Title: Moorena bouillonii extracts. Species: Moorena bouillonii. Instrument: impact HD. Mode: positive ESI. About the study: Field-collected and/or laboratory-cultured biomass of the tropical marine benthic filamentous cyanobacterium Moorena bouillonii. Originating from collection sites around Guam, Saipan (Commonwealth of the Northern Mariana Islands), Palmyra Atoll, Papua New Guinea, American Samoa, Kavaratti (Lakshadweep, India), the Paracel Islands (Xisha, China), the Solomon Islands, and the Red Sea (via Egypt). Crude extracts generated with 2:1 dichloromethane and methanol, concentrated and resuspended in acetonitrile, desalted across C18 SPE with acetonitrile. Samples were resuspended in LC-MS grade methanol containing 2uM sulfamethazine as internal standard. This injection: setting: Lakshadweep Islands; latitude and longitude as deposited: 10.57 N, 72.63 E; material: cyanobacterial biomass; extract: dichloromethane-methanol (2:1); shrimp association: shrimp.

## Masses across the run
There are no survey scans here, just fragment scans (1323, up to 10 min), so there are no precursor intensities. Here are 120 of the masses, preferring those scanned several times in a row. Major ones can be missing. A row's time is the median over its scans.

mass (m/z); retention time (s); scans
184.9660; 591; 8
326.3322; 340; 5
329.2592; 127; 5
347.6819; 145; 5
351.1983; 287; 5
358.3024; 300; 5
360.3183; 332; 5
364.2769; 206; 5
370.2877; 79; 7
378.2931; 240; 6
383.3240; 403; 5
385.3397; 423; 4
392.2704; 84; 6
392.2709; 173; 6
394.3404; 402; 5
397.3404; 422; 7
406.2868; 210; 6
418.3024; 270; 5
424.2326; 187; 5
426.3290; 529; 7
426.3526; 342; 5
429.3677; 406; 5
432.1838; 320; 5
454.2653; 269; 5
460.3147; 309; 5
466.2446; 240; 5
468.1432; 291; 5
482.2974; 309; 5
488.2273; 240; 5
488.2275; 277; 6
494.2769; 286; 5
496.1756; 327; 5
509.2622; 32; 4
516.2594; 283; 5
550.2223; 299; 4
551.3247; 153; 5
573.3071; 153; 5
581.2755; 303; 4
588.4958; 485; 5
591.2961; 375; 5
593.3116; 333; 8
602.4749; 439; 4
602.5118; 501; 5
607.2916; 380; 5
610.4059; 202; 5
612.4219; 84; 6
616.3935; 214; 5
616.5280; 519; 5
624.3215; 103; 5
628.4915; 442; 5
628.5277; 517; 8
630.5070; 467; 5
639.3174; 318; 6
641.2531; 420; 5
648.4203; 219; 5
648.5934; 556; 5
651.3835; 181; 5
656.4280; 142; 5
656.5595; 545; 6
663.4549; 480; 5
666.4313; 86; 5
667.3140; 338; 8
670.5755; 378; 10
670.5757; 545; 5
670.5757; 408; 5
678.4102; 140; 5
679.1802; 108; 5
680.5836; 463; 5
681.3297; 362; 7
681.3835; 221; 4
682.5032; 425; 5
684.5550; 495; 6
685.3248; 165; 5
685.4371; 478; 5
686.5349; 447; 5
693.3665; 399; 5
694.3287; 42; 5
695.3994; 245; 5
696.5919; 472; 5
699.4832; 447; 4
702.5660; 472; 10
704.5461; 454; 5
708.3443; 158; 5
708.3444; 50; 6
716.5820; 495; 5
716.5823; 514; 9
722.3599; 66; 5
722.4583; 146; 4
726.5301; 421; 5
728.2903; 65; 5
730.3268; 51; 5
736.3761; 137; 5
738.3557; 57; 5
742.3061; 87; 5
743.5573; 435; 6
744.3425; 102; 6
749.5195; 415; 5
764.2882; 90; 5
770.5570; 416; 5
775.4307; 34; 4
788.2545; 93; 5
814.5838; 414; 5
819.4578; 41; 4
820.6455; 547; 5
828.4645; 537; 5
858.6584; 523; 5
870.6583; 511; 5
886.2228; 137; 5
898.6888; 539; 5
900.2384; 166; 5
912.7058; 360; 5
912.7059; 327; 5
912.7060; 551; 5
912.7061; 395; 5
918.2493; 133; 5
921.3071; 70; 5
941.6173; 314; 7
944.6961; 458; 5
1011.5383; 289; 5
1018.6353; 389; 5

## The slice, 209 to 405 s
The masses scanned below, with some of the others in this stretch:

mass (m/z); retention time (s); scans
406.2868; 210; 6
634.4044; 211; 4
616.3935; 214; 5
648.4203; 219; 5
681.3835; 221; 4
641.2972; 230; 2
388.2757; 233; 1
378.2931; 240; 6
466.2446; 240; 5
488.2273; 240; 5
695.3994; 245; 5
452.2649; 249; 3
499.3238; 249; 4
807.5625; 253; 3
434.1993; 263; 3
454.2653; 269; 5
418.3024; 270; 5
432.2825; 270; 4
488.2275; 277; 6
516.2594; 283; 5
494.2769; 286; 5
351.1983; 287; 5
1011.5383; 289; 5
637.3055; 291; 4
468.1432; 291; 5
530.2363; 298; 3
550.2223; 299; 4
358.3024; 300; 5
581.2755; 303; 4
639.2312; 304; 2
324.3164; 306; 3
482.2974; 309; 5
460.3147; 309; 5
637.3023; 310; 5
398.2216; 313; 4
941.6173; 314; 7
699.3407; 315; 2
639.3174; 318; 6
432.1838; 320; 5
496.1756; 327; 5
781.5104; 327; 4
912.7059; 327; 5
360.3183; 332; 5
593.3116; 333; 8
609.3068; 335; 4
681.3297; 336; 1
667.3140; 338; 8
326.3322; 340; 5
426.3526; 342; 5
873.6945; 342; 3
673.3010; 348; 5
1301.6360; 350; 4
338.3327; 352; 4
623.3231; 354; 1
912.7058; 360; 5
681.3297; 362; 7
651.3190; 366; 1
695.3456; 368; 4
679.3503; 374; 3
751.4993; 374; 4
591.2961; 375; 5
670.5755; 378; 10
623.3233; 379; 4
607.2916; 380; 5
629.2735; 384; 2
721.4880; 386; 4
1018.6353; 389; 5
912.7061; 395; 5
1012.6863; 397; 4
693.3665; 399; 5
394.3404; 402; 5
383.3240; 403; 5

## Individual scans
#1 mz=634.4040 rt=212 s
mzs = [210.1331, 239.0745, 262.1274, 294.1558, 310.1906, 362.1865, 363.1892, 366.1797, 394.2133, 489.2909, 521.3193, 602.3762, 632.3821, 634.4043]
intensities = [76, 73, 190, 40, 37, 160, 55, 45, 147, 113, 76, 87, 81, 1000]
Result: Precursor loses CH4O to 602.3762.

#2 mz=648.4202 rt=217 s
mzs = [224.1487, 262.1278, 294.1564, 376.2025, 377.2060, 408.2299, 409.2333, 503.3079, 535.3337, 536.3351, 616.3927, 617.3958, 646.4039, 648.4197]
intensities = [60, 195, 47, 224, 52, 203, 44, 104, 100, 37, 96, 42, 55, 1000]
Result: Precursor loses CH4O to 616.3927.

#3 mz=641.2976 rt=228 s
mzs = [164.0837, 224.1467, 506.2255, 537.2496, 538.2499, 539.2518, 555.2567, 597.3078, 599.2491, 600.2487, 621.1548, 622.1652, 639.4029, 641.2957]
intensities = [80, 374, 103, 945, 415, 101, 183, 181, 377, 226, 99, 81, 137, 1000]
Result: Precursor loses C3H6 to 599.2491, CO2 to 597.3078.

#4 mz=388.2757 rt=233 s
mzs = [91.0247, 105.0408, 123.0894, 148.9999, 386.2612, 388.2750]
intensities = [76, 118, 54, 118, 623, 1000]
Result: Best ion formula, uncertain: C26H34N3+. Another ion of the same compound would help confirm this.

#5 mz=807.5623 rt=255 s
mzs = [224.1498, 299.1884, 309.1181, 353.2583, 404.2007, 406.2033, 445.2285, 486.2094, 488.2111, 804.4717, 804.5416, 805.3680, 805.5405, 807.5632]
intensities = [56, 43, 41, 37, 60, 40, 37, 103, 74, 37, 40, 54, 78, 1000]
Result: Unknown.

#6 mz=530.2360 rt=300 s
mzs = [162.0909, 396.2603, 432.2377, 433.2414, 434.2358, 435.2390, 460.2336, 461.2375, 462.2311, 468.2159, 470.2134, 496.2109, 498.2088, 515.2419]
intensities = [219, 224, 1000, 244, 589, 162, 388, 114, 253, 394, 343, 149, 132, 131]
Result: Precursor loses CH4O to 498.2088, C2H4O2 to 470.2134.

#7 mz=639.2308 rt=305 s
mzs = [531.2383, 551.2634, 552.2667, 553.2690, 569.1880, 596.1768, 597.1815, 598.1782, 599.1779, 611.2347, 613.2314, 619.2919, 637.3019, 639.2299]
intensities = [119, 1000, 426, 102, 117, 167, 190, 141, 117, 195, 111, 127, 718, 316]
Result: Precursor loses CO to 611.2347, C3H6 to 597.1815.

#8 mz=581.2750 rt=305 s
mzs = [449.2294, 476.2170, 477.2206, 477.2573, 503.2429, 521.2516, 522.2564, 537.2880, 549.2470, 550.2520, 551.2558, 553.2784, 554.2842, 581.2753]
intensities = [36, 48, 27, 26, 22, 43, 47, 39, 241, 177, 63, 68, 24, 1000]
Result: Best ion formula, uncertain: C34H37N4O5+. A better scan would help confirm this.

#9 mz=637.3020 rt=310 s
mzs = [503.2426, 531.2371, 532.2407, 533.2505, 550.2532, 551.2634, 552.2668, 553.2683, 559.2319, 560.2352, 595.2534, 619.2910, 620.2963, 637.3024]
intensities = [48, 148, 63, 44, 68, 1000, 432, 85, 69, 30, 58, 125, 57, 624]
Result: Ion C36H44F2N2O4P+; neutral C36H43F2N2O4P, RDBE 16; structure open.
Peak formulas, by exact mass:
  595.2534 C33H38F2N2O4P+ loss of C3H6
  619.2910 C36H42F2N2O3P+ loss of H2O
  637.3024 precursor

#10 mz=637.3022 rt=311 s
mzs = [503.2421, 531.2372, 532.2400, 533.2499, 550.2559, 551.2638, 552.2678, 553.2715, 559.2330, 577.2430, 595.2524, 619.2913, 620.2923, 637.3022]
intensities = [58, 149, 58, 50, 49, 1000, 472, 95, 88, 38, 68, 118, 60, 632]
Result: Level 4: C36H43F2N2O4P | [M+H]+.
Peak formulas, by exact mass:
  595.2524 C33H38F2N2O4P+ loss of C3H6
  619.2913 C36H42F2N2O3P+ loss of H2O
  637.3022 precursor

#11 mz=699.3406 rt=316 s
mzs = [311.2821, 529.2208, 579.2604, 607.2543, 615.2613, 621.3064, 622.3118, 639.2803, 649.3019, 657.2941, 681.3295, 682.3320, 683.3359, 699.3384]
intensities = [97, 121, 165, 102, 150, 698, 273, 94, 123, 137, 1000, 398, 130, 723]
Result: Likely formula C39H46N4O8 ([M+H]+, ion C39H47N4O8+). (p = 0.70).
Peak formulas, by exact mass:
  579.2604 C34H35N4O5+
  607.2543 C37H37NO7+•
  615.2613 C37H35N4O5+
  621.3064 C37H41N4O5+ loss of C2H6O3
  639.2803 C36H39N4O7+ loss of C3H8O
  649.3019 C38H41N4O6+
  657.2941 C36H41N4O8+ loss of C3H6
  681.3295 C39H45N4O7+ loss of H2O
  699.3384 precursor

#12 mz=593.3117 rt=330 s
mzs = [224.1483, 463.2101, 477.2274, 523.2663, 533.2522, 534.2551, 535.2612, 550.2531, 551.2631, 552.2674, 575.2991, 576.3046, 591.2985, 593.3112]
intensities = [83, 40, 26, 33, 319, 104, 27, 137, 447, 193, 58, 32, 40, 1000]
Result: C37H39F2N4O+ fits the precursor's mass; [M+H]+ of C37H38F2N4O. Structure not assigned.
Peak formulas, by exact mass:
  523.2663 C33H33F2N4+ loss of C4H6O
  533.2522 C34H31F2N4+ loss of C3H8O
  550.2531 C34H32F2N4O+•
  551.2631 C34H33F2N4O+ loss of C3H6
  575.2991 C37H37F2N4+ loss of H2O
  593.3112 precursor

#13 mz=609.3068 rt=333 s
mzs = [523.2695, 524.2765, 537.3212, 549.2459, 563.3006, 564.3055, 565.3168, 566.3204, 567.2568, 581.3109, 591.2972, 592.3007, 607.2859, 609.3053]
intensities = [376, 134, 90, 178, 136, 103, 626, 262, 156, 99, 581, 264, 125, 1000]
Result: Formula only (level 4): C29H37FN10O4, [M+H]+.
Peak formulas, by exact mass:
  537.3212 C27H38FN10O+ loss of C2O3
  563.3006 C28H36FN10O2+ loss of CH2O2
  564.3055 C28H38N9O4+ loss of CFN
  565.3168 C28H38FN10O2+ loss of CO2
  567.2568 C26H32FN10O4+ loss of C3H6
  581.3109 C28H38FN10O3+ loss of CO
  591.2972 C29H36FN10O3+ loss of H2O
  609.3053 precursor

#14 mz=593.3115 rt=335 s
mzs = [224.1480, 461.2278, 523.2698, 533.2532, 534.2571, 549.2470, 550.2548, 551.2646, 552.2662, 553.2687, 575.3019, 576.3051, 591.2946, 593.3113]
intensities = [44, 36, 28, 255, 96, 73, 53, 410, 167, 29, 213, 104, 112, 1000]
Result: Precursor ion composition C35H45O8+; no structure assigned.
Peak formulas, by exact mass:
  523.2698 C31H39O7+ loss of C4H6O
  533.2532 C32H37O7+ loss of C3H8O
  549.2470 C32H37O8+ loss of C3H8
  550.2548 C32H38O8+•
  551.2646 C32H39O8+ loss of C3H6
  575.3019 C35H43O7+ loss of H2O
  593.3113 precursor

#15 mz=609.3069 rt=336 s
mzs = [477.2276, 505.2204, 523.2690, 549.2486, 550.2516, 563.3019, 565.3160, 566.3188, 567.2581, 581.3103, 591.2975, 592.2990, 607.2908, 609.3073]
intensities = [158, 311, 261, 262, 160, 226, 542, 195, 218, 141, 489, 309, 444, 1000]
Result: C35H45O9+ fits the precursor's mass; [M+H]+ of C35H44O9. Structure not assigned.
Peak formulas, by exact mass:
  477.2276 C29H33O6+
  505.2204 C30H33O7+
  523.2690 C31H39O7+ loss of C4H6O2
  549.2486 C32H37O8+ loss of C3H8O
  563.3019 C34H43O7+ loss of CH2O2
  565.3160 C34H45O7+ loss of CO2
  567.2581 C32H39O9+ loss of C3H6
  581.3103 C34H45O8+ loss of CO
  591.2975 C35H43O8+ loss of H2O
  609.3073 precursor

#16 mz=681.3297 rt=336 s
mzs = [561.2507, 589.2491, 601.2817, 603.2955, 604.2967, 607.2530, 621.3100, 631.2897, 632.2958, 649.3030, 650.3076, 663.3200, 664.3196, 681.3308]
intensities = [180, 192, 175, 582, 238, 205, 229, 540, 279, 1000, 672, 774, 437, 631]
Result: Likely formula C39H44N4O7 ([M+H]+, ion C39H45N4O7+). (p = 0.93). Likely class: Tetrapyrroles and derivatives.
Peak formulas, by exact mass:
  561.2507 C34H33N4O4+
  601.2817 C37H37N4O4+
  603.2955 C37H39N4O4+ loss of C2H6O3
  607.2530 C35H35N4O6+ loss of C4H10O
  631.2897 C38H39N4O5+
  649.3030 C38H41N4O6+ loss of CH4O
  650.3076 C38H42N4O6+•
  663.3200 C39H43N4O6+ loss of H2O
  681.3308 precursor

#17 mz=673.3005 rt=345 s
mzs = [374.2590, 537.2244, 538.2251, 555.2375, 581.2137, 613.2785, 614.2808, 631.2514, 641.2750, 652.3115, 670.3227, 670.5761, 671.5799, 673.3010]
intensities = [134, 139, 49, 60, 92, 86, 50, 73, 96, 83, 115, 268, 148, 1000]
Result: Ion formula C38H42N4NaO6+; adduct and structure open. A better scan would help confirm this.

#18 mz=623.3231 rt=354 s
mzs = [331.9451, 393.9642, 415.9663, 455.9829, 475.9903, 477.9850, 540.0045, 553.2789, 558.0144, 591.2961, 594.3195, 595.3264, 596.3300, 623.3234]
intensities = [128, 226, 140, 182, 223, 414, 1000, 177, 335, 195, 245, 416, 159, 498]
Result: Precursor loses CO to 595.3264, CH4O to 591.2961.

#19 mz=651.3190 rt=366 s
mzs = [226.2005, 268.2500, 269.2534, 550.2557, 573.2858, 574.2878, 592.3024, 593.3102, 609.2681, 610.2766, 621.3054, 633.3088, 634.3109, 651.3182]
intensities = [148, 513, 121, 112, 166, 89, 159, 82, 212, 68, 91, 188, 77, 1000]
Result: Best ion formula, uncertain: C38H43N4O6+. (p = 0.54).
Peak formulas, by exact mass:
  550.2557 C33H34N4O4+•
  573.2858 C36H37N4O3+ loss of C2H6O3
  592.3024 C36H40N4O4+•
  593.3102 C36H41N4O4+ loss of C2H2O2
  610.2766 C35H38N4O6+•
  621.3054 C37H41N4O5+ loss of CH2O
  633.3088 C38H41N4O5+ loss of H2O
  651.3182 precursor

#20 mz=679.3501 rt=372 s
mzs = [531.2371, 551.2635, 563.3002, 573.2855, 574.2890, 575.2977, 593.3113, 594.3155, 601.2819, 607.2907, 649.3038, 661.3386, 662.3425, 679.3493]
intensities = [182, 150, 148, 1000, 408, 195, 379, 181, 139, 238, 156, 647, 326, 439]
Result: Formula only (level 4): C38H45F3N4O4, [M+H]+.
Peak formulas, by exact mass:
  531.2371 C31H30F3N4O+
  551.2635 C31H34F3N4O2+
  601.2819 C37H38F3NO3+•
  661.3386 C38H44F3N4O3+ loss of H2O
  662.3425 C38H45F3N4O3+•
  679.3493 precursor

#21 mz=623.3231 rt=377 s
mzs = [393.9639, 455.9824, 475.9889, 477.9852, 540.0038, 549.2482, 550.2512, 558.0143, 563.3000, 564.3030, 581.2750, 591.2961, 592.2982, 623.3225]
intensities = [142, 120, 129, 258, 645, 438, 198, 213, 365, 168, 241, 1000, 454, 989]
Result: Likely formula C37H42N4O5 ([M+H]+, ion C37H43N4O5+).

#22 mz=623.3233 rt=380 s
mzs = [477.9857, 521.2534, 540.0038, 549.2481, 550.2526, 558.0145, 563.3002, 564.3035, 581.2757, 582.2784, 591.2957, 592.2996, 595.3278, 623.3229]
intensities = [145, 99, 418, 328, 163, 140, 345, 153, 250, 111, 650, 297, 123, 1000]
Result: Likely formula C37H42N4O5 ([M+H]+, ion C37H43N4O5+). (p = 0.97).
Peak formulas, by exact mass:
  521.2534 C32H33N4O3+
  549.2481 C33H33N4O4+ loss of C4H10O
  563.3002 C35H39N4O3+ loss of C2H4O2
  581.2757 C34H37N4O5+ loss of C3H6
  591.2957 C36H39N4O4+ loss of CH4O
  595.3278 C36H43N4O4+ loss of CO
  623.3229 precursor

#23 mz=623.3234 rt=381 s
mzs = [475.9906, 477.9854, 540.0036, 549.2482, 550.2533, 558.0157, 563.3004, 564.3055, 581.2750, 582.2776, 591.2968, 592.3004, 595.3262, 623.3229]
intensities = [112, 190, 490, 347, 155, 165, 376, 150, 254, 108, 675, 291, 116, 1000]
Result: Likely formula C37H42N4O5 ([M+H]+, ion C37H43N4O5+).

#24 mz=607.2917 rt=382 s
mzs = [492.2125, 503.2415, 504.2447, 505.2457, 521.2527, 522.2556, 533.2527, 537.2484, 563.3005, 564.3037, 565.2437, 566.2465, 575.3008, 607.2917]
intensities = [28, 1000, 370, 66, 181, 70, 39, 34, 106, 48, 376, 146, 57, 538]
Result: Precursor loses C3H6 to 565.2437, CO2 to 563.3005.

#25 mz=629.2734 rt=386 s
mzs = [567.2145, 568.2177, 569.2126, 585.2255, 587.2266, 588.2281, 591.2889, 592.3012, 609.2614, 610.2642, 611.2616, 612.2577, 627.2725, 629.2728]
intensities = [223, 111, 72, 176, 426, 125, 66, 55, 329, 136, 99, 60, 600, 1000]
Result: Precursor loses H2O to 611.2616, C3H6 to 587.2266.

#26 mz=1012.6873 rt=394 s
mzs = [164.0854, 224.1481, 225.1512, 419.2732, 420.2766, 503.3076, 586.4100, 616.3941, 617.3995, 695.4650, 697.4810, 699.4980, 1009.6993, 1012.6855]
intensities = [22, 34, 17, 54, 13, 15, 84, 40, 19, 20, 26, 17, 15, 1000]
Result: Best ion formula, uncertain: C55H99NO13P+. (p = 0.51).
Peak formulas, by exact mass:
  225.1512 C16H19N+•
  419.2732 C32H35+
  695.4650 C39H68O8P+
  697.4810 C39H70O8P+
  1012.6855 precursor

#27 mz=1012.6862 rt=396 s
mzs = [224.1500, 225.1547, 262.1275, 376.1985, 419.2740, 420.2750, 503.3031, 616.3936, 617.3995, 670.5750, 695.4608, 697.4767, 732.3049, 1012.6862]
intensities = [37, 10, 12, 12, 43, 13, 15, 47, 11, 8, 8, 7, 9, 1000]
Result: Best ion formula, uncertain: C55H99NO13P+. (p = 0.51).
Peak formulas, by exact mass:
  224.1500 C9H22NO5+
  262.1275 C11H20NO6+
  419.2740 C32H35+
  503.3031 C32H41NO4+•
  670.5750 C43H76NO4+
  695.4608 C38H65NO10+•
  697.4767 C38H67NO10+•

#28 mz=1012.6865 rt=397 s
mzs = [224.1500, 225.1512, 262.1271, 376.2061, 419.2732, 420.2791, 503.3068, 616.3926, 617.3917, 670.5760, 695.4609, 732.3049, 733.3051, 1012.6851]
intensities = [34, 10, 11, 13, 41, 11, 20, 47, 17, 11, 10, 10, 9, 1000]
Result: Best ion formula, uncertain: C55H99NO13P+.

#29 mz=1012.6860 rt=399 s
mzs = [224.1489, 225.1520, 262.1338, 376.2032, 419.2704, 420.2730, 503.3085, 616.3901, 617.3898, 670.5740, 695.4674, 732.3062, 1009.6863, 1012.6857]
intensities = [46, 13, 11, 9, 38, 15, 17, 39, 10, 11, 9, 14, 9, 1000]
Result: Best ion formula, uncertain: C55H99NO13P+. (p = 0.51).
Peak formulas, by exact mass:
  224.1489 C9H22NO5+
  376.2032 C21H31NO3P+
  419.2704 C25H40O3P+
  1012.6857 precursor

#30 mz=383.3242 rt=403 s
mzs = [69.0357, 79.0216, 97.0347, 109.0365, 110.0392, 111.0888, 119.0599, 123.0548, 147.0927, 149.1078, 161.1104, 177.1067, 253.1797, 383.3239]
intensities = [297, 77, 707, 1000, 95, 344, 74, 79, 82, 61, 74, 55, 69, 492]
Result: Small ions: 149.1078 C9H13N2+, 119.0599 C7H7N2+.

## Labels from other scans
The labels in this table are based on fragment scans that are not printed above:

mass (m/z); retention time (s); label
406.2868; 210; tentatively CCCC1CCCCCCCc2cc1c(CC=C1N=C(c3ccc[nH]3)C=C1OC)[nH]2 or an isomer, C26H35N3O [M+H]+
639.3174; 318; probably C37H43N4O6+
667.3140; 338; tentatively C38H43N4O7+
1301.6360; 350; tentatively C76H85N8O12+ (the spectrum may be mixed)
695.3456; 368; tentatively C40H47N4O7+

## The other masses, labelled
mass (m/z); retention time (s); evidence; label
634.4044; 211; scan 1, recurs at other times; no label (perhaps background, or a peak's tail)
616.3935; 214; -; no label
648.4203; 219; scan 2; no label
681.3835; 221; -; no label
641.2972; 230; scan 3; no label
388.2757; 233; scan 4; tentatively C26H34N3+
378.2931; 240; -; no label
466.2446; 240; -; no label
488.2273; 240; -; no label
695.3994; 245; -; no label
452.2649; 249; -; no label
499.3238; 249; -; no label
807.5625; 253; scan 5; no label
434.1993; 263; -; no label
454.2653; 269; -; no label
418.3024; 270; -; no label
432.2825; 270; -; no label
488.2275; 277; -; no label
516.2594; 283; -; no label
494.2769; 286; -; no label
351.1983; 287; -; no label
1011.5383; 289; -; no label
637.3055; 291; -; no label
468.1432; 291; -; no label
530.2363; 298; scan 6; no label
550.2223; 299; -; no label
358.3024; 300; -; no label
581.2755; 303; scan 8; tentatively C34H37N4O5+
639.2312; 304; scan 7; no label
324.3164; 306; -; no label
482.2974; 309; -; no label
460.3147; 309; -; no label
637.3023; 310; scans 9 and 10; probably C36H43F2N2O4P [M+H]+
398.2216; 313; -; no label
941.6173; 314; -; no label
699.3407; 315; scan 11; probably C39H46N4O8 [M+H]+
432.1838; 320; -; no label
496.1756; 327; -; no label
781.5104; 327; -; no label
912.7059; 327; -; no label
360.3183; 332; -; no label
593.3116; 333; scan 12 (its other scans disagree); probably C37H38F2N4O [M+H]+
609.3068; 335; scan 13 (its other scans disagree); probably C29H37FN10O4 [M+H]+
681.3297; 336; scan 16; probably C39H44N4O7 [M+H]+
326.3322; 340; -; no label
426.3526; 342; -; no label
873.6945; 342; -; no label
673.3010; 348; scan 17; probably C38H42N4NaO6+
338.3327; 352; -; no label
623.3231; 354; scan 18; no label
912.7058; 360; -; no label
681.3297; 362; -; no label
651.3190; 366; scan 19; tentatively C38H43N4O6+
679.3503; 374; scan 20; probably C38H45F3N4O4 [M+H]+
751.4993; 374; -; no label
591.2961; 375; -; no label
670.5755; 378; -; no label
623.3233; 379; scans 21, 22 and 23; probably C37H42N4O5 [M+H]+
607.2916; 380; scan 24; no label
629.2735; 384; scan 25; no label
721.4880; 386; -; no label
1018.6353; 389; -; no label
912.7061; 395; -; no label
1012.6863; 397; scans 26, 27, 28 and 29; tentatively C55H99NO13P+
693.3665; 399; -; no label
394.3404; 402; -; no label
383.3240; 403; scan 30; no label